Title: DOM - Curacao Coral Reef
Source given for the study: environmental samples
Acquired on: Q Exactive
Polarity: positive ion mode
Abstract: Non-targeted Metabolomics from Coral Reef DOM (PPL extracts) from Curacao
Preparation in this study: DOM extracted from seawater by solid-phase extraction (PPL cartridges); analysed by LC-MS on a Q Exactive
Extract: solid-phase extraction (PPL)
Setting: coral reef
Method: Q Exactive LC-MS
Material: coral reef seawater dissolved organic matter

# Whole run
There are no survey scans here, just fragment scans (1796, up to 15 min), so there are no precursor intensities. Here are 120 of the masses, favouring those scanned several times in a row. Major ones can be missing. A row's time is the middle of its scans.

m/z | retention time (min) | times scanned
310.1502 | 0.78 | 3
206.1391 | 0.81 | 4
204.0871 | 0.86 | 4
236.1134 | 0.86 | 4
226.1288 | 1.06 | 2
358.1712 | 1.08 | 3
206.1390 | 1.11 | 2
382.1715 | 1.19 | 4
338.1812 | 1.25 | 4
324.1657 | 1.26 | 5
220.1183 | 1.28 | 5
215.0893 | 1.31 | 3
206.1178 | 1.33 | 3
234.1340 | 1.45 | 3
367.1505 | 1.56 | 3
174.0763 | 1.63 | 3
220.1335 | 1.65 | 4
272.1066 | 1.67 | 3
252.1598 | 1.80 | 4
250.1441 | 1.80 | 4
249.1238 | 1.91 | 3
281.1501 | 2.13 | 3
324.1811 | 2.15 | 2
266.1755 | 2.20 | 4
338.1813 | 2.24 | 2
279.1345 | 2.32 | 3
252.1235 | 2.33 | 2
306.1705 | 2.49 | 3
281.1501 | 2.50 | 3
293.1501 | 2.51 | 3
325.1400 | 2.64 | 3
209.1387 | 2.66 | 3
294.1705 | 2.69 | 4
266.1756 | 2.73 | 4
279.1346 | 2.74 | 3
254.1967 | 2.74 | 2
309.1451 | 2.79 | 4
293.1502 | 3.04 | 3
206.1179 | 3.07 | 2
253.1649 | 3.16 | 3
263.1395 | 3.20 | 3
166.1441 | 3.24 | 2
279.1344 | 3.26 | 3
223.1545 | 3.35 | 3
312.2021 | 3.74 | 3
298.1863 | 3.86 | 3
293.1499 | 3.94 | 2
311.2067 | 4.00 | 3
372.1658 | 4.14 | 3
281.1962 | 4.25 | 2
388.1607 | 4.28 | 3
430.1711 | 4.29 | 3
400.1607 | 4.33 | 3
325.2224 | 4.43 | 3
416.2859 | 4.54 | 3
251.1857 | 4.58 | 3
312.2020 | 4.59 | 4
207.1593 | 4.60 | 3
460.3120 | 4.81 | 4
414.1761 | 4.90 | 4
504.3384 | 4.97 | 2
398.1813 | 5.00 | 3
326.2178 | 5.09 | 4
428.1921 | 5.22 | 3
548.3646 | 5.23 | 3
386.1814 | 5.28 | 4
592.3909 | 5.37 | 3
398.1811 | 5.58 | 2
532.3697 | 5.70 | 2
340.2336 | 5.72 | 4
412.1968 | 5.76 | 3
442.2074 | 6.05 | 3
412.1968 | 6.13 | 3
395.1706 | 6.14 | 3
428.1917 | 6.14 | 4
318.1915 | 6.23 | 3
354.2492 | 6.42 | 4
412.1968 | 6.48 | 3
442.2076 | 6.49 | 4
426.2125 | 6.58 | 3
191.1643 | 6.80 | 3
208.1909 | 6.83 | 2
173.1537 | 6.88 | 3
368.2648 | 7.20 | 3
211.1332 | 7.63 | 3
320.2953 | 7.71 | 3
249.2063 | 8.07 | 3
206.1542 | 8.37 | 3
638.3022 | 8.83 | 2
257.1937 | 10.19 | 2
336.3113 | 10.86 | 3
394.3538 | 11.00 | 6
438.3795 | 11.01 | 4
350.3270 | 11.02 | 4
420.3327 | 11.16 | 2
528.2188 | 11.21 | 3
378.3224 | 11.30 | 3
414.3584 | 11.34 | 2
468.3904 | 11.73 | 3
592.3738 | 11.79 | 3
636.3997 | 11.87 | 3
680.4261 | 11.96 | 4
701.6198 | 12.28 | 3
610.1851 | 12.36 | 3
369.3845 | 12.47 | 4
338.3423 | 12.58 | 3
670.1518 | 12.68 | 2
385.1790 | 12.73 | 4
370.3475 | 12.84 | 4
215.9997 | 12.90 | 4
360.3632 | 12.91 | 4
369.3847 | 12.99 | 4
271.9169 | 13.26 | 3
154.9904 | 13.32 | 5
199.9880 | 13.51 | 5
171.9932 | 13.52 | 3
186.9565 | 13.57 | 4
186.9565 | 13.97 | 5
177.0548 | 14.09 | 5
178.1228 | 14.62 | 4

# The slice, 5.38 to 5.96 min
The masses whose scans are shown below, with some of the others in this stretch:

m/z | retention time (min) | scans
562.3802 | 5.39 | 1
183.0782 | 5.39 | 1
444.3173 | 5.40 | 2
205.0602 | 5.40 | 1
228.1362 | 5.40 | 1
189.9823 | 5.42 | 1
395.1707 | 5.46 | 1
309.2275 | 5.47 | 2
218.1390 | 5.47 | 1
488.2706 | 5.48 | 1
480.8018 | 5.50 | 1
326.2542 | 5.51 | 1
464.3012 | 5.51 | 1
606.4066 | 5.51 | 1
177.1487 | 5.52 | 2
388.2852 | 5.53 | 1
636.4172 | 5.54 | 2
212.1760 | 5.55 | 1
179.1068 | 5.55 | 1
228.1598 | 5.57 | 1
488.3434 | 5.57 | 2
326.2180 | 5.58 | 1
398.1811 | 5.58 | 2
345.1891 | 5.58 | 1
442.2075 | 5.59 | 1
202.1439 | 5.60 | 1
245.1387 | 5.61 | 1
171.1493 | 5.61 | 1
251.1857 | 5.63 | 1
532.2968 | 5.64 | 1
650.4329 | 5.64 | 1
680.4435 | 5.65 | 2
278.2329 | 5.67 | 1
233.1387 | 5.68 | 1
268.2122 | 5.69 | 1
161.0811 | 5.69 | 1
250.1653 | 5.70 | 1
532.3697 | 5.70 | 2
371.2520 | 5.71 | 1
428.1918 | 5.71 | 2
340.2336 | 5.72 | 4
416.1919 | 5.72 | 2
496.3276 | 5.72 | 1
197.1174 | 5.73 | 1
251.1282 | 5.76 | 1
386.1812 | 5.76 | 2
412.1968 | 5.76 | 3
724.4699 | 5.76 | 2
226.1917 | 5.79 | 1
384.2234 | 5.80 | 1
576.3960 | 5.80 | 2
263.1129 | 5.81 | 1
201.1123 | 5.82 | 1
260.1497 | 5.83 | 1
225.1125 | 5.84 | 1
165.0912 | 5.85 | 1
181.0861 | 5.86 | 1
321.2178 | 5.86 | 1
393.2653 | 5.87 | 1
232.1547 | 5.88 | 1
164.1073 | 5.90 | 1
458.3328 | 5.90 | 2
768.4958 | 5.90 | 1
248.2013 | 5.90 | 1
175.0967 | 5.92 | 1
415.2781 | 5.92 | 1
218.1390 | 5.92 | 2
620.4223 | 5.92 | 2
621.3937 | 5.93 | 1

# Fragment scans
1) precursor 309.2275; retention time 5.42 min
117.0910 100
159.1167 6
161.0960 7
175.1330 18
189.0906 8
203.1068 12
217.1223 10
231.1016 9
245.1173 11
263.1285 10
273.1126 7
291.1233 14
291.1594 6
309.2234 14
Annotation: [M+H]+ of C15H32O6; a weak lead is PPG (5), CC(O)COC(C)COC(C)COC(C)COC(C)CO or something close to it. Estimated probability 0.55.
Peak assignments:
  175.1330 = C9H19O3+
  161.0960 = C11H13O+
  159.1167 = C12H15+
  117.0910 = C6H13O2+

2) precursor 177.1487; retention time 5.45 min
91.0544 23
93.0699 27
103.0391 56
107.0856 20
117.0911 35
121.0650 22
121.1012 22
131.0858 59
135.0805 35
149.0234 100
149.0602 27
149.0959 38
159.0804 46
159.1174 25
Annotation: C9H21O3+; most likely C9H20O3 as [M+H]+. No structure assigned. Much of the strong signal is not assigned to this ion.

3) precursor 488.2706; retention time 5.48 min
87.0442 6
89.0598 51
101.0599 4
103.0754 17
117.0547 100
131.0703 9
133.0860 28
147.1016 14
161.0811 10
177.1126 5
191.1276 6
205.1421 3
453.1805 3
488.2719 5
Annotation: C20H42NO12+; most likely C20H38O12 as [M+NH4]+. No structure assigned. Estimated probability 0.95. Likely class: Carboxylic acids and derivatives.
Peak assignments:
  488.2719 = C20H42NO12+ (precursor)
  191.1276 = C9H19O4+
  177.1126 = C8H17O4+
  161.0811 = C7H13O4+
  147.1016 = C7H15O3+
  133.0860 = C6H13O3+
  131.0703 = C6H11O3+
  117.0547 = C5H9O3+
  103.0754 = C5H11O2+
  101.0599 = C5H9O2+
  89.0598 = C4H9O2+
  87.0442 = C4H7O2+

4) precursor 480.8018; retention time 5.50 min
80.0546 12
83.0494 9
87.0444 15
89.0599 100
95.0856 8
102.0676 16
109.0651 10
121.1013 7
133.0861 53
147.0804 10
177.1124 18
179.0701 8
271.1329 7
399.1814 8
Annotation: Fragments with one fitting formula: 133.0861 C6H13O3+, 121.1013 C9H13+, 109.0651 C7H9O+, 95.0856 C7H11+, 89.0599 C4H9O2+, 87.0444 C4H7O2+, 83.0494 C5H7O+.

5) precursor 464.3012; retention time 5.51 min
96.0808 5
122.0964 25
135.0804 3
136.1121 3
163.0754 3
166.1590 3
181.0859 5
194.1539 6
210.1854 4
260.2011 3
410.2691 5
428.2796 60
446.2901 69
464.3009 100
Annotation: Ion formula C26H42NO6+; adduct and structure open. Estimated probability 1.00.
Peak assignments:
  464.3009 = C26H42NO6+ (precursor)
  446.2901 = C26H40NO5+ (loss of H2O)
  428.2796 = C26H38NO4+ (loss of 2 H2O)
  410.2691 = C26H36NO3+ (loss of 3 H2O)
  210.1854 = C13H24NO+
  194.1539 = C12H20NO+
  181.0859 = C10H13O3+
  166.1590 = C11H20N+
  163.0754 = C10H11O2+
  136.1121 = C9H14N+
  122.0964 = C8H12N+
  96.0808 = C6H10N+

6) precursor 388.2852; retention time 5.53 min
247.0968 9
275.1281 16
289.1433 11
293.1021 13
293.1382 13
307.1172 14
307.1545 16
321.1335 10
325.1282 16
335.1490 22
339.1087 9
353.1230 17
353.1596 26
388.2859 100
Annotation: Unknown.

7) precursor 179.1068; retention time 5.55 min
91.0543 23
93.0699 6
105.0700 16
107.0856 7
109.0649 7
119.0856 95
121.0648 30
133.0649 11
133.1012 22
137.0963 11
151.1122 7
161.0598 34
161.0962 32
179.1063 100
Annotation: Ion formula C11H15O2+; adduct and structure open. Estimated probability 1.00.
Peak assignments:
  179.1063 = C11H15O2+ (precursor)
  161.0962 = C11H13O+ (loss of H2O)
  151.1122 = C10H15O+ (loss of CO)
  137.0963 = C9H13O+ (loss of C2H2O)
  133.1012 = C10H13+ (loss of CH2O2)
  133.0649 = C9H9O+ (loss of C2H6O)
  121.0648 = C8H9O+ (loss of C3H6O)
  119.0856 = C9H11+ (loss of C2H4O2)
  109.0649 = C7H9O+ (loss of C4H6O)
  107.0856 = C8H11+ (loss of C3H4O2)
  105.0700 = C8H9+ (loss of C3H6O2)
  93.0699 = C7H9+ (loss of C4H6O2)
  91.0543 = C7H7+ (loss of C4H8O2)

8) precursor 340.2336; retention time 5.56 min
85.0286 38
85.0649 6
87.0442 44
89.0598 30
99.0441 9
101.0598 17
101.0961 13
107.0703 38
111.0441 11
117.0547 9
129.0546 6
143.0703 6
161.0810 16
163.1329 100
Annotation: C15H34NO7+; most likely C15H30O7 as [M+NH4]+. No structure assigned. Estimated probability 0.99.
Peak assignments:
  163.1329 = C8H19O3+
  161.0810 = C7H13O4+
  143.0703 = C7H11O3+
  129.0546 = C6H9O3+
  117.0547 = C5H9O3+
  111.0441 = C6H7O2+
  107.0703 = C4H11O3+
  101.0961 = C6H13O+
  101.0598 = C5H9O2+
  99.0441 = C5H7O2+
  89.0598 = C4H9O2+
  87.0442 = C4H7O2+
  85.0649 = C5H9O+
  85.0286 = C4H5O2+

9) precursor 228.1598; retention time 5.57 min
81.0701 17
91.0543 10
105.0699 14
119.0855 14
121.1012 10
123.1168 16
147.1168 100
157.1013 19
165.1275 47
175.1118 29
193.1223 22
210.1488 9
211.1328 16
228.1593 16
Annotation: Level 3: related to the [M+H]+ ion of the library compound, NC(CCCCCC(=O)O)CCCCC(=O)O, with -H2O (-18.0106 Da). Ion formula C12H22NO3+. Likely change: water lost: an anhydro form, or an in-source dehydration ion of the same compound. Treat the relationship as a lead only.
Peak assignments:
  228.1593 = C12H22NO3+ (precursor)
  211.1328 = C12H19O3+ (loss of NH3)
  193.1223 = C12H17O2+ (loss of H2O + NH3)
  175.1118 = C12H15O+ (loss of 2 H2O + NH3)
  165.1275 = C11H17O+ (loss of CH5NO2)
  157.1013 = C12H13+
  147.1168 = C11H15+
  123.1168 = C9H15+
  121.1012 = C9H13+
  119.0855 = C9H11+
  105.0699 = C8H9+
  91.0543 = C7H7+
  81.0701 = C6H9+

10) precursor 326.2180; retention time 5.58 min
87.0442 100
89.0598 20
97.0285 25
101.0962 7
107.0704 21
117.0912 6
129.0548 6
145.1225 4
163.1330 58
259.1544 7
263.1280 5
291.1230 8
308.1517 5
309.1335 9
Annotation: C14H32NO7+; most likely C14H28O7 as [M+NH4]+. No structure assigned. Estimated probability 0.90.
Peak assignments:
  259.1544 = C13H23O5+
  163.1330 = C8H19O3+
  145.1225 = C8H17O2+
  129.0548 = C6H9O3+
  117.0912 = C6H13O2+
  107.0704 = C4H11O3+
  101.0962 = C6H13O+
  97.0285 = C5H5O2+
  89.0598 = C4H9O2+
  87.0442 = C4H7O2+
Possible structures for C14H28O7 [M+NH4]+ (probability):
  0.14 CCCCOCCOCCOC1OC(C)C(O)C(O)C1O (in silico)
  0.05 CC(C)COCCOCCOC1OC(C)C(O)C(O)C1O
  0.81 not listed

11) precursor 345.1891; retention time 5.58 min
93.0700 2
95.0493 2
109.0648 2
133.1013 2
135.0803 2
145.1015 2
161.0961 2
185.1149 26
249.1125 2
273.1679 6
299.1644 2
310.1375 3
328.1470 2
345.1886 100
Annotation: C15H30NaO7+; most likely C15H30O7 as [M+Na]+. No structure assigned. Another ion of the same compound would help confirm this. Estimated probability 0.75.
Peak assignments:
  345.1886 = C15H30NaO7+ (precursor)
  273.1679 = C12H26NaO5+ (loss of C3H4O2)
  185.1149 = C8H18NaO3+
  161.0961 = C11H13O+
  145.1015 = C11H13+
  135.0803 = C9H11O+
  133.1013 = C10H13+
  109.0648 = C7H9O+
  95.0493 = C6H7O+
  93.0700 = C7H9+

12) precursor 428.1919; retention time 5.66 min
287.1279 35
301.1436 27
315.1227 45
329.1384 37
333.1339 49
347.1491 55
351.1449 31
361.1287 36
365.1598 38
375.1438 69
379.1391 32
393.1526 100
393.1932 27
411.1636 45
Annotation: C20H30NO9+; most likely C20H26O9 as [M+NH4]+. No structure assigned. Estimated probability 0.97.
Peak assignments:
  379.1391 = C19H23O8+
  375.1438 = C20H23O7+ (loss of 2 H2O + NH3)
  365.1598 = C19H25O7+ (loss of CH5NO2)
  361.1287 = C19H21O7+
  351.1449 = C18H23O7+ (loss of C2H7NO2)
  347.1491 = C19H23O6+
  333.1339 = C18H21O6+
  329.1384 = C19H21O5+
  315.1227 = C18H19O5+
  301.1436 = C18H21O4+
  287.1279 = C17H19O4+

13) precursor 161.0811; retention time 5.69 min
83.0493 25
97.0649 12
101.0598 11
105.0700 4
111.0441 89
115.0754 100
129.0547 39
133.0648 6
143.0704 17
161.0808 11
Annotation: Ion formula C7H13O4+; adduct and structure open. Possibly formed in the source. Estimated probability 1.00.
Peak assignments:
  161.0808 = C7H13O4+ (precursor)
  143.0704 = C7H11O3+ (loss of H2O)
  129.0547 = C6H9O3+ (loss of CH4O)
  115.0754 = C6H11O2+ (loss of CH2O2)
  111.0441 = C6H7O2+
  101.0598 = C5H9O2+ (loss of C2H4O2)
  97.0649 = C6H9O+ (loss of CH2O2 + H2O)
  83.0493 = C5H7O+ (loss of C2H6O3)

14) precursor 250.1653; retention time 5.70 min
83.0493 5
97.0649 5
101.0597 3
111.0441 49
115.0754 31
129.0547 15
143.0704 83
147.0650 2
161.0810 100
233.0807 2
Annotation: C11H24NO5+; most likely C11H20O5 as [M+NH4]+. No structure assigned. Estimated probability 0.99.
Peak assignments:
  161.0810 = C7H13O4+ (loss of C4H11NO)
  129.0547 = C6H9O3+
  115.0754 = C6H11O2+
  111.0441 = C6H7O2+
  97.0649 = C6H9O+
  83.0493 = C5H7O+
Possible structures for C11H20O5 [M+NH4]+ (probability):
  0.11 7-(4-hydroxybutoxy)-7-oxoheptanoic acid, O=C(O)CCCCCC(=O)OCCCCO
  0.08 6-O-(4-hydroxybutyl) 1-O-methyl hexanedioate, COC(=O)CCCCC(=O)OCCCCO
  0.81 not listed

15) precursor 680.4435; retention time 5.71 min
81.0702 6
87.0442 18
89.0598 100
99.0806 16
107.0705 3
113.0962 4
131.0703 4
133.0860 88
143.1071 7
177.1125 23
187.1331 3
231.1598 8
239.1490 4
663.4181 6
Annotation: [M+NH4]+ of C30H62O15; a weak lead is OCCOCCOCCOCCOCCOCCOCCCCOCCOCCOCCOCCOCCOCCOCCO or something close to it. Estimated probability 0.52.
Peak assignments:
  663.4181 = C30H63O15+ (loss of NH3)
  231.1598 = C12H23O4+
  177.1125 = C8H17O4+
  143.1071 = C8H15O2+
  133.0860 = C6H13O3+
  131.0703 = C6H11O3+
  99.0806 = C6H11O+
  89.0598 = C4H9O2+
  87.0442 = C4H7O2+
  81.0702 = C6H9+

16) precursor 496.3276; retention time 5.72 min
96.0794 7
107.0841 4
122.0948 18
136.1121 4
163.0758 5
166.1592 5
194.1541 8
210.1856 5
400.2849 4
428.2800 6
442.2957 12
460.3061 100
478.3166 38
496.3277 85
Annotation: C27H46NO7+; most likely C27H45NO7 as [M+H]+. No structure assigned. Estimated probability 0.84.
Peak assignments:
  496.3277 = C27H46NO7+ (precursor)
  478.3166 = C27H44NO6+ (loss of H2O)
  460.3061 = C27H42NO5+ (loss of 2 H2O)
  442.2957 = C27H40NO4+ (loss of 3 H2O)
  428.2800 = C26H38NO4+
  210.1856 = C13H24NO+
  194.1541 = C12H20NO+
  166.1592 = C11H20N+
  163.0758 = C10H11O2+

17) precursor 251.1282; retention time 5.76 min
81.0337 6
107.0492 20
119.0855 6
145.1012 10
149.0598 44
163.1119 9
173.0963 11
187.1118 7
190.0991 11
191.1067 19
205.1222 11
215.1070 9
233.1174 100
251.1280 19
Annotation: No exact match. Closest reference: parthenolide, C=C1C(=O)OC2C1CCC(C)=CCCC1(C)OC21 ([M+H]+ 249.1485), shifted by +1.9793 (+O -CH2). That gives C14H18O4 ([M+H]+). The scaffold is a hypothesis.
Peak assignments:
  251.1280 = C14H19O4+ (precursor)
  233.1174 = C14H17O3+ (loss of H2O)
  215.1070 = C14H15O2+ (loss of 2 H2O)
  205.1222 = C13H17O2+ (loss of CH2O2)
  191.1067 = C12H15O2+ (loss of C2H4O2)
  187.1118 = C13H15O+ (loss of CH2O2 + H2O)
  173.0963 = C12H13O+ (loss of C2H6O3)
  163.1119 = C11H15O+ (loss of C3H4O3)
  149.0598 = C9H9O2+
  145.1012 = C11H13+
  119.0855 = C9H11+
  107.0492 = C7H7O+
  81.0337 = C5H5O+

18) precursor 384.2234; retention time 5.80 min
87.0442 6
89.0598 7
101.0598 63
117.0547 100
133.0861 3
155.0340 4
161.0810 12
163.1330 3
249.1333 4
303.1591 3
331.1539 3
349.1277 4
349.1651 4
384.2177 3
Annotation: C16H34NO9+; most likely C16H30O9 as [M+NH4]+. No structure assigned. Estimated probability 0.91.
Peak assignments:
  161.0810 = C7H13O4+
  117.0547 = C5H9O3+
  101.0598 = C5H9O2+
  89.0598 = C4H9O2+
  87.0442 = C4H7O2+
Possible structures for C16H30O9 [M+NH4]+ (probability):
  0.10 CCOC(=O)CCOCCOCCOCCOCCOCC(=O)OC
  0.05 COC(=O)COCCOCCOCCOCCOCCOCC(C)=O (in silico)
  0.85 not listed

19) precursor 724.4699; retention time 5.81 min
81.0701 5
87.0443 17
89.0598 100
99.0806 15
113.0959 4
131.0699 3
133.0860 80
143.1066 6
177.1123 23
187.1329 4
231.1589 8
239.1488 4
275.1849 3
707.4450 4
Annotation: C32H70NO16+; most likely C32H66O16 as [M+NH4]+. No structure assigned. Estimated probability 0.80.
Peak assignments:
  239.1488 = C10H23O6+
  231.1589 = C12H23O4+
  187.1329 = C10H19O3+
  177.1123 = C8H17O4+
  143.1066 = C8H15O2+
  133.0860 = C6H13O3+
  99.0806 = C6H11O+
  89.0598 = C4H9O2+
  87.0443 = C4H7O2+
  81.0701 = C6H9+

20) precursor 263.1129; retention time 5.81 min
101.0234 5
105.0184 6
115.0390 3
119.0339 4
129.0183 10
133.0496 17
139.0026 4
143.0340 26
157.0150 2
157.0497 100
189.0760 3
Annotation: C11H19O7+; most likely C11H18O7 as [M+H]+. No structure assigned. Estimated probability 1.00.
Peak assignments:
  157.0497 = C7H9O4+
  143.0340 = C6H7O4+
  133.0496 = C5H9O4+
  129.0183 = C5H5O4+
  105.0184 = C3H5O4+
  101.0234 = C4H5O3+

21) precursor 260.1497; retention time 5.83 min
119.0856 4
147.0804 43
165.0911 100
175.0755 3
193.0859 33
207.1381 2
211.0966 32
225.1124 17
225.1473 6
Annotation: Ion formula C12H22NO5+; adduct and structure open. Estimated probability 1.00.
Peak assignments:
  225.1124 = C12H17O4+ (loss of H2O + NH3)
  211.0966 = C11H15O4+
  193.0859 = C11H13O3+
  165.0911 = C10H13O2+
  147.0804 = C10H11O+
  119.0856 = C9H11+

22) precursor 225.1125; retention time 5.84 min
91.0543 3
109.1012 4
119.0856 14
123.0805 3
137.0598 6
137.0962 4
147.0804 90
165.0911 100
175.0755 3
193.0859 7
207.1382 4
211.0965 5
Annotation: Ion formula C12H17O4+; adduct and structure open. Estimated probability 1.00.
Peak assignments:
  211.0965 = C11H15O4+ (loss of CH2)
  193.0859 = C11H13O3+ (loss of CH4O)
  165.0911 = C10H13O2+ (loss of C2H4O2)
  147.0804 = C10H11O+ (loss of C2H6O3)
  137.0598 = C8H9O2+ (loss of C4H8O2)
  119.0856 = C9H11+

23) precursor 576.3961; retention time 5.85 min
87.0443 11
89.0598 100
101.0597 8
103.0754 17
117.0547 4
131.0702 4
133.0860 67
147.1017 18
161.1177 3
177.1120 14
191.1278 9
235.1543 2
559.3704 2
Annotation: C26H58NO12+; most likely C26H54O12 as [M+NH4]+. No structure assigned. A better scan would help confirm this. Estimated probability 0.78.
Peak assignments:
  191.1278 = C9H19O4+
  177.1120 = C8H17O4+
  147.1017 = C7H15O3+
  133.0860 = C6H13O3+
  117.0547 = C5H9O3+
  103.0754 = C5H11O2+
  101.0597 = C5H9O2+
  89.0598 = C4H9O2+
  87.0443 = C4H7O2+

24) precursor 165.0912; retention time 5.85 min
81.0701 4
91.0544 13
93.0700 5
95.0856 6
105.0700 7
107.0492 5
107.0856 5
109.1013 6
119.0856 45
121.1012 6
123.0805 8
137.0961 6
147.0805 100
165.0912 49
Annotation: Ion formula C10H13O2+; adduct and structure open. Estimated probability 1.00.
Peak assignments:
  165.0912 = C10H13O2+ (precursor)
  147.0805 = C10H11O+ (loss of H2O)
  137.0961 = C9H13O+ (loss of CO)
  123.0805 = C8H11O+ (loss of C2H2O)
  121.1012 = C9H13+ (loss of CO2)
  119.0856 = C9H11+ (loss of CH2O2)
  109.1013 = C8H13+ (loss of C2O2)
  107.0856 = C8H11+ (loss of C2H2O2)
  107.0492 = C7H7O+ (loss of C3H6O)
  105.0700 = C8H9+ (loss of C2H4O2)
  95.0856 = C7H11+ (loss of C3H2O2)
  93.0700 = C7H9+ (loss of C3H4O2)
  91.0544 = C7H7+ (loss of C3H6O2)
  81.0701 = C6H9+ (loss of C4H4O2)

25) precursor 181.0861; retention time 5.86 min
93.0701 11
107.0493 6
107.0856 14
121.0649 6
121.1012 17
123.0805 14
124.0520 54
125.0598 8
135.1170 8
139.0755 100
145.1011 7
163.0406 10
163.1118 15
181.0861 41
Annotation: C10H13O3+; most likely C10H12O3 as [M+H]+. No structure assigned. Estimated probability 0.99.
Peak assignments:
  181.0861 = C10H13O3+ (precursor)
  139.0755 = C8H11O2+ (loss of C2H2O)
  125.0598 = C7H9O2+ (loss of C3H4O)
  124.0520 = C7H8O2+•
  123.0805 = C8H11O+ (loss of C2H2O2)
  121.0649 = C8H9O+ (loss of C2H4O2)
  107.0856 = C8H11+ (loss of C2H2O3)
  107.0493 = C7H7O+ (loss of C3H6O2)
  93.0701 = C7H9+ (loss of C3H4O3)

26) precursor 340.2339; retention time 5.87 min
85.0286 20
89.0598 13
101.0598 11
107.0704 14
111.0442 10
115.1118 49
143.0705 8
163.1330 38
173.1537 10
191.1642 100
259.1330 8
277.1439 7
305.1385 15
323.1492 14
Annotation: C15H34NO7+; most likely C15H30O7 as [M+NH4]+. No structure assigned. A better scan would help confirm this. Estimated probability 0.87.
Peak assignments:
  191.1642 = C10H23O3+
  173.1537 = C10H21O2+
  163.1330 = C8H19O3+
  143.0705 = C7H11O3+
  115.1118 = C7H15O+
  111.0442 = C6H7O2+
  107.0704 = C4H11O3+
  101.0598 = C5H9O2+
  89.0598 = C4H9O2+
  85.0286 = C4H5O2+

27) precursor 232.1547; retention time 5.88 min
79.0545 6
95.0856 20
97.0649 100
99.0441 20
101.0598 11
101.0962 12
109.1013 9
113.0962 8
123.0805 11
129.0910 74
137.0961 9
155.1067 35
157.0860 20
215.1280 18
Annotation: Ion formula C11H22NO4+; adduct and structure open. Estimated probability 1.00.
Peak assignments:
  215.1280 = C11H19O4+ (loss of NH3)
  157.0860 = C8H13O3+ (loss of C3H9NO)
  155.1067 = C9H15O2+ (loss of C2H7NO2)
  137.0961 = C9H13O+
  129.0910 = C7H13O2+
  123.0805 = C8H11O+
  113.0962 = C7H13O+
  109.1013 = C8H13+
  101.0962 = C6H13O+
  101.0598 = C5H9O2+
  99.0441 = C5H7O2+
  97.0649 = C6H9O+
  95.0856 = C7H11+
  79.0545 = C6H7+

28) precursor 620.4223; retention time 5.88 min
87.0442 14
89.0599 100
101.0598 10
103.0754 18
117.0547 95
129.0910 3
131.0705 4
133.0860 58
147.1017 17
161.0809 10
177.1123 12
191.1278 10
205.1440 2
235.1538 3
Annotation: C28H62NO13+; most likely C28H58O13 as [M+NH4]+. No structure assigned. Estimated probability 0.99.
Peak assignments:
  191.1278 = C9H19O4+
  177.1123 = C8H17O4+
  161.0809 = C7H13O4+
  147.1017 = C7H15O3+
  133.0860 = C6H13O3+
  131.0705 = C6H11O3+
  117.0547 = C5H9O3+
  103.0754 = C5H11O2+
  101.0598 = C5H9O2+
  89.0599 = C4H9O2+
  87.0442 = C4H7O2+

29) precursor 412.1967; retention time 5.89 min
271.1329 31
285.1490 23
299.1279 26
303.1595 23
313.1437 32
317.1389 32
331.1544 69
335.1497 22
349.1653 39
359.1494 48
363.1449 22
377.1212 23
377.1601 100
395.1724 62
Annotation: C20H30NO8+; most likely C20H26O8 as [M+NH4]+. No structure assigned. Estimated probability 0.96.
Peak assignments:
  377.1601 = C20H25O7+ (loss of H2O + NH3)
  363.1449 = C19H23O7+
  359.1494 = C20H23O6+ (loss of 2 H2O + NH3)
  349.1653 = C19H25O6+ (loss of CH5NO2)
  335.1497 = C18H23O6+ (loss of C2H7NO2)
  331.1544 = C19H23O5+
  317.1389 = C18H21O5+
  313.1437 = C19H21O4+
  303.1595 = C18H23O4+
  299.1279 = C18H19O4+
  285.1490 = C18H21O3+
  271.1329 = C17H19O3+

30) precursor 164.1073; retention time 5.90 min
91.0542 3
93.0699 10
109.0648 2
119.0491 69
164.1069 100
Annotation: Ion formula C10H14NO+; adduct and structure open. Estimated probability 1.00.
Peak assignments:
  164.1069 = C10H14NO+ (precursor)
  119.0491 = C8H7O+ (loss of C2H7N)
  93.0699 = C7H9+ (loss of C3H5NO)

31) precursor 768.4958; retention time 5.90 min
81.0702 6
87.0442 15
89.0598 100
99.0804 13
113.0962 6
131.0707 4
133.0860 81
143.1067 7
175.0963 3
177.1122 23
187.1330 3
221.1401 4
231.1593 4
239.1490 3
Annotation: C34H74NO17+; most likely C34H70O17 as [M+NH4]+. No structure assigned. Estimated probability 0.92.
Peak assignments:
  177.1122 = C8H17O4+
  143.1067 = C8H15O2+
  133.0860 = C6H13O3+
  113.0962 = C7H13O+
  99.0804 = C6H11O+
  89.0598 = C4H9O2+
  87.0442 = C4H7O2+
  81.0702 = C6H9+
Possible structures for C34H70O17 [M+NH4]+ (probability):
  0.07 CCC(CO)(COCCOCCOCCOCCOCCOCCOCCO)COCCOCCOCCOCCOCCOCCOCCO (in silico)
  0.04 CCC(COCCOCCOCCOCCO)(COCCOCCOCCOCCOCCO)COCCOCCOCCOCCOCCO (in silico)
  0.89 not listed

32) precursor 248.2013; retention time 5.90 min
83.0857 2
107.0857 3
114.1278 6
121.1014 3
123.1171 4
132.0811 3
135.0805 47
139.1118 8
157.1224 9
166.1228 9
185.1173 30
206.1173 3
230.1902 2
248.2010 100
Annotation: C16H26NO+; most likely C16H25NO as [M+H]+. No structure assigned. Estimated probability 0.72.
Peak assignments:
  248.2010 = C16H26NO+ (precursor)
  230.1902 = C16H24N+ (loss of H2O)
  166.1228 = C10H16NO+ (loss of C6H10)
  139.1118 = C9H15O+
  135.0805 = C9H11O+
  132.0811 = C9H10N+
  123.1171 = C9H15+
  121.1014 = C9H13+
  114.1278 = C7H16N+
  107.0857 = C8H11+
  83.0857 = C6H11+

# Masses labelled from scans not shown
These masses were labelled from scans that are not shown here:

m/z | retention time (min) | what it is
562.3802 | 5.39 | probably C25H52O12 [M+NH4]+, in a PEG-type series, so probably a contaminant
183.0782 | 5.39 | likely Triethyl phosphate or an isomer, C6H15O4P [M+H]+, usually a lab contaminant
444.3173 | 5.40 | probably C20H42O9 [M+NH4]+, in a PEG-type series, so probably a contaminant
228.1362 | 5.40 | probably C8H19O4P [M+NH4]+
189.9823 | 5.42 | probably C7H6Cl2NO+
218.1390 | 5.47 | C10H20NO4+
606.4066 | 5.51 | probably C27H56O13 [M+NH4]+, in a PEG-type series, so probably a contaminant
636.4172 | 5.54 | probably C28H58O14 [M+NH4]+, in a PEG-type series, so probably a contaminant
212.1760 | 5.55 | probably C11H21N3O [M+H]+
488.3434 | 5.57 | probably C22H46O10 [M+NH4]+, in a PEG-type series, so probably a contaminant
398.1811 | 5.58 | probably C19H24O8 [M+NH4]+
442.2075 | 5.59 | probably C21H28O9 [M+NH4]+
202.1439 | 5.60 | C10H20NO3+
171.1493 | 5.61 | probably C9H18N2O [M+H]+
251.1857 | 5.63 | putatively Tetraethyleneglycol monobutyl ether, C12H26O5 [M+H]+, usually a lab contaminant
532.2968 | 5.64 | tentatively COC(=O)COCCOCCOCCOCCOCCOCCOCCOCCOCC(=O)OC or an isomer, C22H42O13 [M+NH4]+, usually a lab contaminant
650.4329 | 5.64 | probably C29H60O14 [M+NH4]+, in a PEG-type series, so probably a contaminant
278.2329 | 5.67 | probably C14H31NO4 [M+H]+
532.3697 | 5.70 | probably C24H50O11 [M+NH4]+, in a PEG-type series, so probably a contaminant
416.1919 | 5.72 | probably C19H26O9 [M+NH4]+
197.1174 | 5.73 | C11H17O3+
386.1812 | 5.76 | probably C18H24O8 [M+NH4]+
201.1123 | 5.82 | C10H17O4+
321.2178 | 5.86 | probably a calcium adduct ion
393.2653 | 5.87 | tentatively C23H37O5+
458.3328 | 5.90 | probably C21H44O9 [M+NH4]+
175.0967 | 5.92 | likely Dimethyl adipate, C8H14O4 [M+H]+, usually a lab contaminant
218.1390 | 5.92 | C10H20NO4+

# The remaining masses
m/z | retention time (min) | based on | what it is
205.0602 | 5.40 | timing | probably [M+Na]+ of the molecule that gives 183.0782 (likely Triethyl phosphate or an isomer), usually a lab contaminant
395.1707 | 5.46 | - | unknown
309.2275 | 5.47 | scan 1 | tentatively PPG (5) or an isomer, C15H32O6 [M+H]+, usually a lab contaminant
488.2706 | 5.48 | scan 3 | probably C20H38O12 [M+NH4]+
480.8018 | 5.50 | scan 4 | unknown
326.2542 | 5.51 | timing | probably [M+NH4]+ of the molecule that gives 309.2275 (tentatively PPG (5) or an isomer), usually a lab contaminant
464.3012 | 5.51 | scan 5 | C26H42NO6+
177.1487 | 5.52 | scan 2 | probably C9H20O3 [M+H]+ (the spectrum may be mixed)
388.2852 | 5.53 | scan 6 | unknown
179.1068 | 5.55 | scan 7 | C11H15O2+
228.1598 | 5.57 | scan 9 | C12H22NO3+
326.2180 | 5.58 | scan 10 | probably C14H28O7 [M+NH4]+
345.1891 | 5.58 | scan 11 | probably C15H30O7 [M+Na]+
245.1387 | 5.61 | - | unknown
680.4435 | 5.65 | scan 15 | tentatively OCCOCCOCCOCCOCCOCCOCCCCOCCOCCOCCOCCOCCOCCOCCO or an isomer, C30H62O15 [M+NH4]+, usually a lab contaminant
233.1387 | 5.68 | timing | probably [M+H]+ of the molecule that gives 250.1653 (C11H20O5)
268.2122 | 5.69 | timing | probably [M+NH4]+ of the molecule that gives 251.1857 (putatively Tetraethyleneglycol monobutyl ether), usually a lab contaminant
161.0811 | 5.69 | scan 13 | C7H13O4+
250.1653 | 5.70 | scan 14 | probably C11H20O5 [M+NH4]+
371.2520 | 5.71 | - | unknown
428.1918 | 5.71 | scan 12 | probably C20H26O9 [M+NH4]+
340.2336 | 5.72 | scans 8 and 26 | probably C15H30O7 [M+NH4]+
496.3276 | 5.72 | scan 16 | probably C27H45NO7 [M+H]+
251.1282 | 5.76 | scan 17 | probably C14H18O4 [M+H]+
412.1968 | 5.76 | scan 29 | probably C20H26O8 [M+NH4]+
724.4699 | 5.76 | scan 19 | probably C32H66O16 [M+NH4]+, in a PEG-type series, so probably a contaminant
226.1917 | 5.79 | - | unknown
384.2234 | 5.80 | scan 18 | probably C16H30O9 [M+NH4]+
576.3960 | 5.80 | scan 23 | probably C26H54O12 [M+NH4]+, in a PEG-type series, so probably a contaminant
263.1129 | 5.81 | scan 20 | probably C11H18O7 [M+H]+
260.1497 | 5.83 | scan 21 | C12H22NO5+
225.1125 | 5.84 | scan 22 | C12H17O4+
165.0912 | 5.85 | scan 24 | C10H13O2+
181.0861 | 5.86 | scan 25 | probably C10H12O3 [M+H]+
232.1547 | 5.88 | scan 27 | C11H22NO4+
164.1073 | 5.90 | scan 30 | C10H14NO+
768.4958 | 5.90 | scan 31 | probably C34H70O17 [M+NH4]+, in a PEG-type series, so probably a contaminant
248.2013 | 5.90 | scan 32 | probably C16H25NO [M+H]+
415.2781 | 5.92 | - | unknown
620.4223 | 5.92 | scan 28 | probably C28H58O13 [M+NH4]+, in a PEG-type series, so probably a contaminant
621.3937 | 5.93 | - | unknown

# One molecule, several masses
- At 5.39 min, 2 masses probably come from one molecule, likely Triethyl phosphate or an isomer (C6H15O4P), usually a lab contaminant: 183.0782 [M+H]+ and 205.0602 [M+Na]+.
- At 5.47 min, 2 masses probably come from one molecule, tentatively PPG (5) or an isomer (C15H32O6), usually a lab contaminant: 309.2275 [M+H]+ and 326.2542 [M+NH4]+.
- At 5.63 min, 2 masses probably come from one molecule, putatively Tetraethyleneglycol monobutyl ether (C12H26O5), usually a lab contaminant: 251.1857 [M+H]+ and 268.2122 [M+NH4]+.
- At 5.70 min, 2 masses probably come from one molecule, C11H20O5: 250.1653 [M+NH4]+ and 233.1387 [M+H]+.